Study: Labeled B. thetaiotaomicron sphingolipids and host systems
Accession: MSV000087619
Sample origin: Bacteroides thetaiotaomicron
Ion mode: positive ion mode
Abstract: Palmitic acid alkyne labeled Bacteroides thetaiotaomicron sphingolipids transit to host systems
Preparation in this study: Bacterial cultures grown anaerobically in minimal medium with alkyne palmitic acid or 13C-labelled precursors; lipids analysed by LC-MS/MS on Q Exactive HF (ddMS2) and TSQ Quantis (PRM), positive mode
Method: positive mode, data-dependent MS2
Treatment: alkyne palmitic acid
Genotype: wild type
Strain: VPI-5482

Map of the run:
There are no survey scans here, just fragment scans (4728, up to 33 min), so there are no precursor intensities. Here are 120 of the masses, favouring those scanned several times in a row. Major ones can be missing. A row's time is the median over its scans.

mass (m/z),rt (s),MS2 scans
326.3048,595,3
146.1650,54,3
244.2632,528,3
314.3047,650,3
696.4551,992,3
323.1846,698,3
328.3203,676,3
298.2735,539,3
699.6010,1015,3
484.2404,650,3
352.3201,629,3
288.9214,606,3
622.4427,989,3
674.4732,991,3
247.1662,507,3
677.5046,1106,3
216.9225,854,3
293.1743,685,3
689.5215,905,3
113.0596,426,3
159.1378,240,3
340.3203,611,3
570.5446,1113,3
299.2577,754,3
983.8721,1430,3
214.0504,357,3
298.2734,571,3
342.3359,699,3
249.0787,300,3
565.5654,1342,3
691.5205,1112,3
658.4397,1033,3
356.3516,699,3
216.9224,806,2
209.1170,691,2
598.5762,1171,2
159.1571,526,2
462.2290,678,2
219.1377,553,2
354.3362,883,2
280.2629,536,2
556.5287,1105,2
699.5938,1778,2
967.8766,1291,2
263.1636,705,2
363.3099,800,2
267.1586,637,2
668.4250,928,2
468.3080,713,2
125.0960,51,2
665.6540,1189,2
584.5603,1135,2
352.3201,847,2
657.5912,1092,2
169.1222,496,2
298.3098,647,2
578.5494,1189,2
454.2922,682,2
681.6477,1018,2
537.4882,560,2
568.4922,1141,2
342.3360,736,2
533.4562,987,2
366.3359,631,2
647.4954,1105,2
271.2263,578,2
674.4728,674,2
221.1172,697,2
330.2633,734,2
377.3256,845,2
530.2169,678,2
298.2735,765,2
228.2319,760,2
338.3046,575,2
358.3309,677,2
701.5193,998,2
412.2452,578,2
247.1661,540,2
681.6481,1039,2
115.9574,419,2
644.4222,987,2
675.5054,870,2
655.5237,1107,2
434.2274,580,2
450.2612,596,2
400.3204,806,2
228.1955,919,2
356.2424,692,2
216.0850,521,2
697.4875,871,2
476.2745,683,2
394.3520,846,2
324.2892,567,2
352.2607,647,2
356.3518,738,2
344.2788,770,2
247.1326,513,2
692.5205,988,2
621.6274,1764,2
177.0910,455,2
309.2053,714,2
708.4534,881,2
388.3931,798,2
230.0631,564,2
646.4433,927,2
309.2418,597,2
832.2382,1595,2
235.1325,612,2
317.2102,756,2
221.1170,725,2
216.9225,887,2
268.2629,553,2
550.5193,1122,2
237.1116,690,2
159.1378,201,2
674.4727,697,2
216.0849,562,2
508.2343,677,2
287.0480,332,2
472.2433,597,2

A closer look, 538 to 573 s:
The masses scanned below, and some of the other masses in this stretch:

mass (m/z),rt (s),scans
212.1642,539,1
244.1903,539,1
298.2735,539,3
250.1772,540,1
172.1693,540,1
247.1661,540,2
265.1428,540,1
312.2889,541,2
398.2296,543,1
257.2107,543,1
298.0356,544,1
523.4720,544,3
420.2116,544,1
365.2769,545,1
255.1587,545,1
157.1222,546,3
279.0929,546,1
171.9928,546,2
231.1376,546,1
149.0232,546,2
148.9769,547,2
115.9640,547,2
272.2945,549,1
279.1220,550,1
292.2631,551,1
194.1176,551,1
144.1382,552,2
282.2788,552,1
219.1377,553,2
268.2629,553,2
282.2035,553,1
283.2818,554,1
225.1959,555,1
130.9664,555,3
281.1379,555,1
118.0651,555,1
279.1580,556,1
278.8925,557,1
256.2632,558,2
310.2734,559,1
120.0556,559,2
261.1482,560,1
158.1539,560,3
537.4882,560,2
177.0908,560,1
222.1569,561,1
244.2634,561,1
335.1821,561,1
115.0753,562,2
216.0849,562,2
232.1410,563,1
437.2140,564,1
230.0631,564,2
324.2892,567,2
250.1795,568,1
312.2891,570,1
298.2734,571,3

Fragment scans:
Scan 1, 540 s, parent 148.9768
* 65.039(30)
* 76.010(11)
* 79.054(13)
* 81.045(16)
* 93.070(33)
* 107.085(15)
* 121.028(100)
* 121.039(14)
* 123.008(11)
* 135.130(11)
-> No confident formula. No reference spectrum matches.

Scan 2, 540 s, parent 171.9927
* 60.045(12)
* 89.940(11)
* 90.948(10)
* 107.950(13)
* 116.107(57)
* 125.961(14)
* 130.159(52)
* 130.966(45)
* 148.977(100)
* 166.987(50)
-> Reads as inorganic or metal-containing ion. This scan alone may not settle the call.

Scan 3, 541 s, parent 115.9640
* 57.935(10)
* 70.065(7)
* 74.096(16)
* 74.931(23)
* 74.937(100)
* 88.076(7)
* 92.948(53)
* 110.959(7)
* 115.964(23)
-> Reads as inorganic or metal-containing ion.

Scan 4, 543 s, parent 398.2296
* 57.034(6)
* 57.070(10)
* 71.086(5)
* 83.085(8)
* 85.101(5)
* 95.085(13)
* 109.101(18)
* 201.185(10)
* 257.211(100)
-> LPE 12:0, C17H36NO7P, [M+H]+; lysophosphatidylethanolamine by its class-specific fragments.
Peaks:
  57.034: C3H5O+
  57.070: C4H9+
  71.086: C5H11+
  83.085: C6H11+
  85.101: C6H13+
  95.085: C7H11+
  109.101: C8H13+
  201.185: C12H25O2+ loss of C5H12NO5P
  257.211: C15H29O3+ loss of C2H8NO4P

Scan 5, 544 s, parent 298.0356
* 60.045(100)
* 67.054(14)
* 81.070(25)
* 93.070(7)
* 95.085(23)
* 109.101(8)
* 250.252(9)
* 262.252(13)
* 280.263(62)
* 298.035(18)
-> Small ions: 95.085 C7H11+, 93.070 C7H9+, 81.070 C6H9+, 67.054 C5H7+, 60.045 C2H6NO+. No confident formula. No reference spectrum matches.

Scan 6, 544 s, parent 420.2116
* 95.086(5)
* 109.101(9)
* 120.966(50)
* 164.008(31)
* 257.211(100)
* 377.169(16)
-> Appears at about the same time as scan 4, and together they fit one molecule, C17H36NO7P, as [M+H]+ there and [M+Na]+ here. Likely the lipid PE O-12:0 (C17H36NO7P, [M+Na]+).
Peaks:
  95.086: C7H11+
  109.101: C8H13+
  164.008: C2H8NNaO4P+
  257.211: C15H29O3+ loss of C2H7NNaO4P
  377.169: C15H31NaO7P+ loss of C2H5N

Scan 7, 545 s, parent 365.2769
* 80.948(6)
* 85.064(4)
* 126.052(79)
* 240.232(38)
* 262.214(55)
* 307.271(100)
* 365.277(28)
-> [M+Na]+ of C19H38N2O3: Lauramidopropyl betaine, CCCCCCCCCCCC(=O)NCCC[N+](C)(C)CC(=O)[O-], or an isomer much like it. Likely class: Carboxylic acids and derivatives.
Peaks:
  85.064: C5H9O+
  126.052: C4H9NNaO2+
  240.232: C15H30NO+ loss of C4H8NNaO2
  262.214: C15H29NNaO+ loss of C4H9NO2
  307.271: C17H36N2NaO+ loss of C2H2O2
  365.277: precursor

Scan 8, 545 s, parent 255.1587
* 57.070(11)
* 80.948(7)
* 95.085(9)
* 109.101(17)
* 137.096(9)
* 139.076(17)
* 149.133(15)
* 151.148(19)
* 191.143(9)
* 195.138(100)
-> Ion C14H23O4+, likely [M+H]+ of C14H22O4; structure open.
Peaks:
  57.070: C4H9+ loss of C10H14O4
  95.085: C7H11+ loss of C7H12O4
  109.101: C8H13+ loss of C6H10O4
  137.096: C9H13O+ loss of C5H10O3
  139.076: C8H11O2+ loss of C6H12O2
  149.133: C11H17+ loss of C3H6O4
  151.148: C11H19+ loss of C3H4O4
  191.143: C13H19O+ loss of CH2O2 + H2O
  195.138: C12H19O2+ loss of C2H4O2

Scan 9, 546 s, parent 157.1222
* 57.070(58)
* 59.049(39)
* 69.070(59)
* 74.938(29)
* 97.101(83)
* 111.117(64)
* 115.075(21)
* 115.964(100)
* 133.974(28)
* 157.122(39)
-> Ion C9H17O2+, likely [M+H]+ of C9H16O2; structure open.
Peaks:
  57.070: C4H9+ loss of C5H8O2
  59.049: C3H7O+ loss of C6H10O
  69.070: C5H9+ loss of C4H8O2
  97.101: C7H13+ loss of C2H4O2
  111.117: C8H15+ loss of CH2O2
  115.075: C6H11O2+ loss of C3H6
  157.122: precursor

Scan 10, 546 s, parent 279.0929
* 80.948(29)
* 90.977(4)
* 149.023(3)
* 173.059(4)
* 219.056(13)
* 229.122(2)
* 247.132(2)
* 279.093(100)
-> The ion is C18H16OP+.

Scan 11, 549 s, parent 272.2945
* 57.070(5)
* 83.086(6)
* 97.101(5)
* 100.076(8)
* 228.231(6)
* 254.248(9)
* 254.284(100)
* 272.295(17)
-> A weak lead: SPB 17:0;O, C17H37NO, [M+H]+.
Peaks:
  57.070: C4H9+
  83.086: C6H11+
  97.101: C7H13+
  228.231: C14H30NO+ loss of C3H8
  254.284: C17H36N+ loss of H2O
  272.295: precursor

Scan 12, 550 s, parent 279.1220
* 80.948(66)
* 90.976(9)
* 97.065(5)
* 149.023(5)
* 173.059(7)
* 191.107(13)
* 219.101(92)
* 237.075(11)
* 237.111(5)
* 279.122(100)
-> Precursor loses C3H6 to 237.075, C2H4O2 to 219.101. Small ions: 97.065 C6H9O+. No confident formula. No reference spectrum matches.

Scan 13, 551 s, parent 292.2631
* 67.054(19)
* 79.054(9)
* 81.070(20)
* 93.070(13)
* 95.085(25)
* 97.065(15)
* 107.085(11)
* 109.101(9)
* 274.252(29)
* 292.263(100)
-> The ion is C19H34NO+.
Peaks:
  67.054: C5H7+
  79.054: C6H7+
  81.070: C6H9+
  93.070: C7H9+ loss of C12H25NO
  95.085: C7H11+ loss of C12H23NO
  97.065: C6H9O+ loss of C13H25N
  107.085: C8H11+ loss of C11H23NO
  109.101: C8H13+ loss of C11H21NO
  274.252: C19H32N+ loss of H2O
  292.263: precursor

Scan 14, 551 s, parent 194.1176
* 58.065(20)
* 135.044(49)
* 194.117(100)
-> Tentatively (4-carboxyphenyl)methyl-trimethylazanium, C[N+](C)(C)Cc1ccc(C(=O)O)cc1 or a related isomer (C11H16NO2, [M]+).
Peaks:
  58.065: C3H8N+ loss of C8H8O2
  135.044: C8H7O2+ loss of C3H9N
  194.117: precursor
Candidates for C11H16NO2 [M]+, with the chance of each:
  (4-carboxyphenyl)methyl-trimethylazanium, C[N+](C)(C)Cc1ccc(C(=O)O)cc1, p=0.35
  (3-carboxyphenyl)methyl-trimethylazanium, C[N+](C)(C)Cc1cccc(C(=O)O)c1, p=0.06
  something else, p=0.59

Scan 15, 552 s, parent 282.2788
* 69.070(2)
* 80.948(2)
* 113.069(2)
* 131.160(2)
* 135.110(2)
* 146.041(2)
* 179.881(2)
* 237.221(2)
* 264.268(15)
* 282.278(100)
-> Ion C18H36NO+, likely [M+H]+ of C18H35NO; structure open.
Peaks:
  69.070: C5H9+
  237.221: C16H29O+ loss of C2H7N
  264.268: C18H34N+ loss of H2O
  282.278: precursor

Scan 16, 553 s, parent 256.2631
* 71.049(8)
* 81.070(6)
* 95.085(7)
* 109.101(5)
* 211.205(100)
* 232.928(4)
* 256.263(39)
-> The ion is C16H34NO+.
Peaks:
  71.049: C4H7O+ loss of C12H27N
  81.070: C6H9+
  95.085: C7H11+
  109.101: C8H13+
  211.205: C14H27O+ loss of C2H7N
  256.263: precursor

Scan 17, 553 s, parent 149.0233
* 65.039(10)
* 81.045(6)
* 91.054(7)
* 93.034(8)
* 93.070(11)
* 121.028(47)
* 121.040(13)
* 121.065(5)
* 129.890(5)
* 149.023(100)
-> The ion is C8H5O3+.
Peaks:
  65.039: C5H5+ loss of C3O3
  93.034: C6H5O+ loss of C2O2
  121.028: C7H5O2+ loss of CO
  149.023: precursor

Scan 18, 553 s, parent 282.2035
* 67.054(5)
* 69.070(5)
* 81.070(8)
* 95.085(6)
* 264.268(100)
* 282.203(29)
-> Small ions: 81.070 C6H9+. No confident formula. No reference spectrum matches.

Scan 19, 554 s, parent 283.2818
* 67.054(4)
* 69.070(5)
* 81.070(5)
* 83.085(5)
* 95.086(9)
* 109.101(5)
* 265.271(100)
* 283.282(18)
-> Ion formula probably C18H36NO+. The selected precursor is its M+1 isotope peak.

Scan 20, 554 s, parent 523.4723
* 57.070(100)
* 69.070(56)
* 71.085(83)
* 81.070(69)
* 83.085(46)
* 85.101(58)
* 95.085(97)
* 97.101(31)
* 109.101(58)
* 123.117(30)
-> Ion C33H63O4+, likely [M+H-H2O]+ of C33H64O5; structure open. Likely class: Glycerolipids.
Peaks:
  57.070: C4H9+
  69.070: C5H9+
  71.085: C5H11+
  81.070: C6H9+
  83.085: C6H11+
  85.101: C6H13+
  95.085: C7H11+
  97.101: C7H13+
  109.101: C8H13+
  123.117: C9H15+

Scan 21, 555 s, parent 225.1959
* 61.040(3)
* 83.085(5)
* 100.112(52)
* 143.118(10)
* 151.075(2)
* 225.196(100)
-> C13H24N2O, seen as [M+H]+; assigned to Dicyclohexylurea, O=C(NC1CCCCC1)NC1CCCCC1. Likely class: Organic carbonic acids and derivatives.
Peaks:
  83.085: C6H11+ (*C1CCCCC1)
  100.112: C6H14N+ (*NC1CCCCC1)
  143.118: C7H15N2O+ (*NC(=O)NC1CCCCC1)
  225.196: precursor
Candidates for C13H24N2O [M+H]+, with the chance of each:
  Dicyclohexylurea, O=C(NC1CCCCC1)NC1CCCCC1, p=0.95
  something else, p=0.05

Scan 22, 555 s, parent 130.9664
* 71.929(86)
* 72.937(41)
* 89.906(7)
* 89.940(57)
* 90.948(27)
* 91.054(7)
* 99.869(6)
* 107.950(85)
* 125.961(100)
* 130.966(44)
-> Reads as inorganic or metal-containing ion.

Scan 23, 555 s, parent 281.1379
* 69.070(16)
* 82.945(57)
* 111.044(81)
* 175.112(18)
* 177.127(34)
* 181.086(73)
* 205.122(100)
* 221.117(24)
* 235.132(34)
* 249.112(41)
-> Ion C15H21O5+, likely [M+H]+ of C15H20O5; structure open.
Peaks:
  69.070: C5H9+
  111.044: C6H7O2+ loss of C9H14O3
  175.112: C12H15O+ loss of C3H6O4
  177.127: C12H17O+ loss of C3H4O4
  181.086: C10H13O3+ loss of C5H8O2
  205.122: C13H17O2+ loss of C2H4O3
  221.117: C13H17O3+ loss of C2H4O2
  235.132: C14H19O3+ loss of CH2O2
  249.112: C14H17O4+ loss of CH4O
Candidates for C15H20O5 [M+H]+, with the chance of each:
  C=C(C)C1(C=CC(=CO)C(=O)OC)OC(=O)CC1(C)C, p=0.06
  (8alpha)-sclerotiorumin B, COC1=CC(=O)OC1(C)C(C)CC1(C)OC=C(C)C1=O, p=0.04
  something else, p=0.90

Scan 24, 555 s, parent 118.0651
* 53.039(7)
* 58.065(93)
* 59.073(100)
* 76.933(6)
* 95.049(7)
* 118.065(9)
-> The ion is C8H8N+.

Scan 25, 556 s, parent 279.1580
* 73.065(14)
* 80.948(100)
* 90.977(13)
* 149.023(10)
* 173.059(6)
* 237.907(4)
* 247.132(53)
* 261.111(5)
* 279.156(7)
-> Precursor loses CH4O to 247.132. Small ions: 73.065 C4H9O+. No confident formula. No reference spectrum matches.

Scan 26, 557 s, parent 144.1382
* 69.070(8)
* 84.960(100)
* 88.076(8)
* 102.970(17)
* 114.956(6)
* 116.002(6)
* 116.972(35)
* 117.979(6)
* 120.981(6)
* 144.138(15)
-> Ion formula probably C8H18NO+. Some main peaks are unassigned, so the spectrum may be mixed.

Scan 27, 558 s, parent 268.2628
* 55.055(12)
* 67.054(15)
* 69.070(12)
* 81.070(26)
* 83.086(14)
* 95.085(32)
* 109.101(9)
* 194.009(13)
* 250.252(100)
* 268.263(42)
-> The ion is C17H34NO+.
Peaks:
  55.055: C4H7+
  67.054: C5H7+
  69.070: C5H9+ loss of C12H25NO
  81.070: C6H9+ loss of C11H25NO
  83.086: C6H11+ loss of C11H23NO
  95.085: C7H11+ loss of C10H23NO
  109.101: C8H13+ loss of C9H21NO
  250.252: C17H32N+ loss of H2O
  268.263: precursor

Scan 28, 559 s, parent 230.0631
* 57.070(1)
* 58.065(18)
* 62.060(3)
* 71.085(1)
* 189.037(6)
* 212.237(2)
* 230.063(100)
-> Small ions: 62.060 C2H8NO+, 58.065 C3H8N+. Tentative formulas, best first: C13H12NOS+, score 0.89; C7H13NNaO6+, score 0.11. Top candidate: [M+H]+ of C13H11NOS. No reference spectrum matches.

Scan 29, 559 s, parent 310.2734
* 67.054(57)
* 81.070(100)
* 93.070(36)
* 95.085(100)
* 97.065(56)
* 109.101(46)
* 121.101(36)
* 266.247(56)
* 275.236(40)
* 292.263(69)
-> The ion is C19H36NO2+.
Peaks:
  67.054: C5H7+
  81.070: C6H9+
  93.070: C7H9+
  95.085: C7H11+
  97.065: C6H9O+
  109.101: C8H13+
  121.101: C9H13+ loss of C10H23NO2
  266.247: C17H32NO+ loss of C2H4O
  275.236: C19H31O+ loss of H2O + NH3
  292.263: C19H34NO+ loss of H2O

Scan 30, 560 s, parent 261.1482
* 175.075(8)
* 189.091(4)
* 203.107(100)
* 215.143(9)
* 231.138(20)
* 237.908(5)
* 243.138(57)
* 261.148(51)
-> Ion C16H21O3+, likely [M+H]+ of C16H20O3; structure open.
Peaks:
  175.075: C11H11O2+ loss of C5H10O
  189.091: C12H13O2+ loss of C4H8O
  203.107: C13H15O2+ loss of C3H6O
  215.143: C15H19O+ loss of CH2O2
  231.138: C15H19O2+ loss of CH2O
  243.138: C16H19O2+ loss of H2O
  261.148: precursor

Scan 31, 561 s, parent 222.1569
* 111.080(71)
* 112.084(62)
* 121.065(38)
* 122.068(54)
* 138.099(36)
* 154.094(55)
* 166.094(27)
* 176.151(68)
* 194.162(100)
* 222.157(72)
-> The ion is C14H21O2+. The selected precursor is its M+1 isotope peak.

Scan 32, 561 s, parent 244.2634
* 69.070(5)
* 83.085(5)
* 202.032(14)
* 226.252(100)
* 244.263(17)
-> A weak lead: SPB 15:0;O, C15H33NO, [M+H]+.
Peaks:
  69.070: C5H9+
  83.085: C6H11+
  226.252: C15H32N+ loss of H2O
  244.263: precursor

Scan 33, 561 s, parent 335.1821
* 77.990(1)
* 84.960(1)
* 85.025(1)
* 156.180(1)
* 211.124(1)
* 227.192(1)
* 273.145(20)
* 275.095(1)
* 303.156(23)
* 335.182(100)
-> Precursor loses CH4O to 303.156. Tentative formulas, best first: C15H31N2O2S2+, score 0.14. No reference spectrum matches.

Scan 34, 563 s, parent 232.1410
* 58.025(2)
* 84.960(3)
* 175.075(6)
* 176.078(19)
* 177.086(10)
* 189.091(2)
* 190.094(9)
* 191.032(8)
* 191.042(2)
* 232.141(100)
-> Precursor loses C3H6 to 190.094, C4H8 to 176.078. No confident formula. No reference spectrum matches.

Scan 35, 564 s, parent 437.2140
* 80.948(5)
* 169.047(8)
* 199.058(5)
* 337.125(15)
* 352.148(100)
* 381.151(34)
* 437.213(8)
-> Ion formula probably C21H34NaO8+.
Peaks:
  169.047: C6H10NaO4+
  199.058: C7H12NaO5+
  337.125: C15H22NaO7+ loss of C6H12O
  352.148: C16H25NaO7+•
  381.151: C17H26NaO8+ loss of C4H8
  437.213: precursor

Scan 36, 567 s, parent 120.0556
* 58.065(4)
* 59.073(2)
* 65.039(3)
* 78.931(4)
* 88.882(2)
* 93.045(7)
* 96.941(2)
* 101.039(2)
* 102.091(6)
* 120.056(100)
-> Ion formula probably C6H6N3+. This spectrum alone may not be enough to confirm it.

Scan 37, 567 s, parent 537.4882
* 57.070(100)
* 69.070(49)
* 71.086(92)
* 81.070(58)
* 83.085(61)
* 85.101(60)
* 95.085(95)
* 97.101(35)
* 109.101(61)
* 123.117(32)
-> The ion is C34H65O4+. Likely class: Glycerolipids.
Peaks:
  57.070: C4H9+
  69.070: C5H9+
  71.086: C5H11+
  81.070: C6H9+
  83.085: C6H11+
  85.101: C6H13+
  95.085: C7H11+
  97.101: C7H13+
  109.101: C8H13+
  123.117: C9H15+

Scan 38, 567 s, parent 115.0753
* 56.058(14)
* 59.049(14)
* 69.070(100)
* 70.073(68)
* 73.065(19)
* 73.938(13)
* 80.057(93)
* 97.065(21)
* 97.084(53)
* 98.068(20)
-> Ion C6H11O2+, likely [M+H]+ of C6H10O2; structure open.

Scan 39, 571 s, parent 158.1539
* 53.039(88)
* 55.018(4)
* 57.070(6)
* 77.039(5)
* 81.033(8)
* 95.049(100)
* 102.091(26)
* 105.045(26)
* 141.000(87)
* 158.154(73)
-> Ion C9H20NO+, likely [M+H]+ of C9H19NO; structure open. Some main peaks are unassigned, so the spectrum may be mixed.

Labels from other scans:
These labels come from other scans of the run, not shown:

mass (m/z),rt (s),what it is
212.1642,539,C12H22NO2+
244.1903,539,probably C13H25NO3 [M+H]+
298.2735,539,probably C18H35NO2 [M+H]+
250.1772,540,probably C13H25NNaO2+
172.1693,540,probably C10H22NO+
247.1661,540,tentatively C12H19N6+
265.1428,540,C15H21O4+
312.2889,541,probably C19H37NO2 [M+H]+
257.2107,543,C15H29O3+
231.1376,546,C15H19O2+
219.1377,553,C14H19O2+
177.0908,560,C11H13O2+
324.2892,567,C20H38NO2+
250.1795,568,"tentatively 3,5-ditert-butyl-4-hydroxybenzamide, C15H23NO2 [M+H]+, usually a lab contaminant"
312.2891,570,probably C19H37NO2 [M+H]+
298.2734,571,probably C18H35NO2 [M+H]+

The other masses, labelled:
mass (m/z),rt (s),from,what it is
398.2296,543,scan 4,"LPE 12:0, C17H36NO7P [M+H]+"
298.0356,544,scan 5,unlabelled
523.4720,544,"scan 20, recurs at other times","probably C33H64O5 [M+H-H2O]+ (perhaps background, or a peak's tail)"
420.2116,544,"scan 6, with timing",probably [M+Na]+ of the molecule that gives 398.2296 (LPE 12:0)
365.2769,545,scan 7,"Lauramidopropyl betaine or an isomer, C19H38N2O3 [M+Na]+, usually a lab contaminant"
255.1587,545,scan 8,probably C14H22O4 [M+H]+
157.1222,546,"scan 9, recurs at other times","probably C9H16O2 [M+H]+ (perhaps background, or a peak's tail)"
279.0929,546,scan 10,probably C18H16OP+
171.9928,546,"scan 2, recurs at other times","probably an inorganic or metal-containing ion (perhaps background, or a peak's tail)"
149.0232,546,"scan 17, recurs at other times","C8H5O3+ (perhaps background, or a peak's tail)"
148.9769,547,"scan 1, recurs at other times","unlabelled (perhaps background, or a peak's tail)"
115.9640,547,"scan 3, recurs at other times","probably an inorganic or metal-containing ion (perhaps background, or a peak's tail)"
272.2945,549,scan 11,"tentatively SPB 17:0;O, C17H37NO [M+H]+"
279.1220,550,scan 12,unlabelled
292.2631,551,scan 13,C19H34NO+
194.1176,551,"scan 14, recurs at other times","tentatively (4-carboxyphenyl)methyl-trimethylazanium or an isomer, C11H16NO2 [M]+, usually a lab contaminant (perhaps background, or a peak's tail)"
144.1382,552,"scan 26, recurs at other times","tentatively C8H18NO+ (the spectrum may be mixed) (perhaps background, or a peak's tail)"
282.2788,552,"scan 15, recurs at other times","probably C18H35NO [M+H]+ (perhaps background, or a peak's tail)"
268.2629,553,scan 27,C17H34NO+
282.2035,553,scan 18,unlabelled
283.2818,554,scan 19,perhaps an isotope peak of C18H36NO+
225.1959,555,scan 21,"Dicyclohexylurea, C13H24N2O [M+H]+, usually a lab contaminant"
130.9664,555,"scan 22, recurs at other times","probably an inorganic or metal-containing ion (perhaps background, or a peak's tail)"
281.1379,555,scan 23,probably C15H20O5 [M+H]+
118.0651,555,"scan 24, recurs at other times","probably C8H8N+ (perhaps background, or a peak's tail)"
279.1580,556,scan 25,unlabelled
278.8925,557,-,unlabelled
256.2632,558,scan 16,C16H34NO+
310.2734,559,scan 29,C19H36NO2+
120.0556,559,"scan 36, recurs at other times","tentatively C6H6N3+ (perhaps background, or a peak's tail)"
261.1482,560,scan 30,probably C16H20O3 [M+H]+
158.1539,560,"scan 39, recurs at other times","probably C9H19NO [M+H]+ (the spectrum may be mixed) (perhaps background, or a peak's tail)"
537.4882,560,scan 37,C34H65O4+
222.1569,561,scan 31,perhaps an isotope peak of C14H21O2+
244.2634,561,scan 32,"tentatively SPB 15:0;O, C15H33NO [M+H]+"
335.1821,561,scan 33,unlabelled
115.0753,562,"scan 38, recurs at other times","probably C6H10O2 [M+H]+ (perhaps background, or a peak's tail)"
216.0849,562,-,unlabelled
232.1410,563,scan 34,unlabelled
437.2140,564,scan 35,tentatively C21H34NaO8+
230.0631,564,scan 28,unlabelled

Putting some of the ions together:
- At 543 s, 2 masses probably come from one molecule, LPE 12:0 (C17H36NO7P): 398.2296 [M+H]+ and 420.2116 [M+Na]+.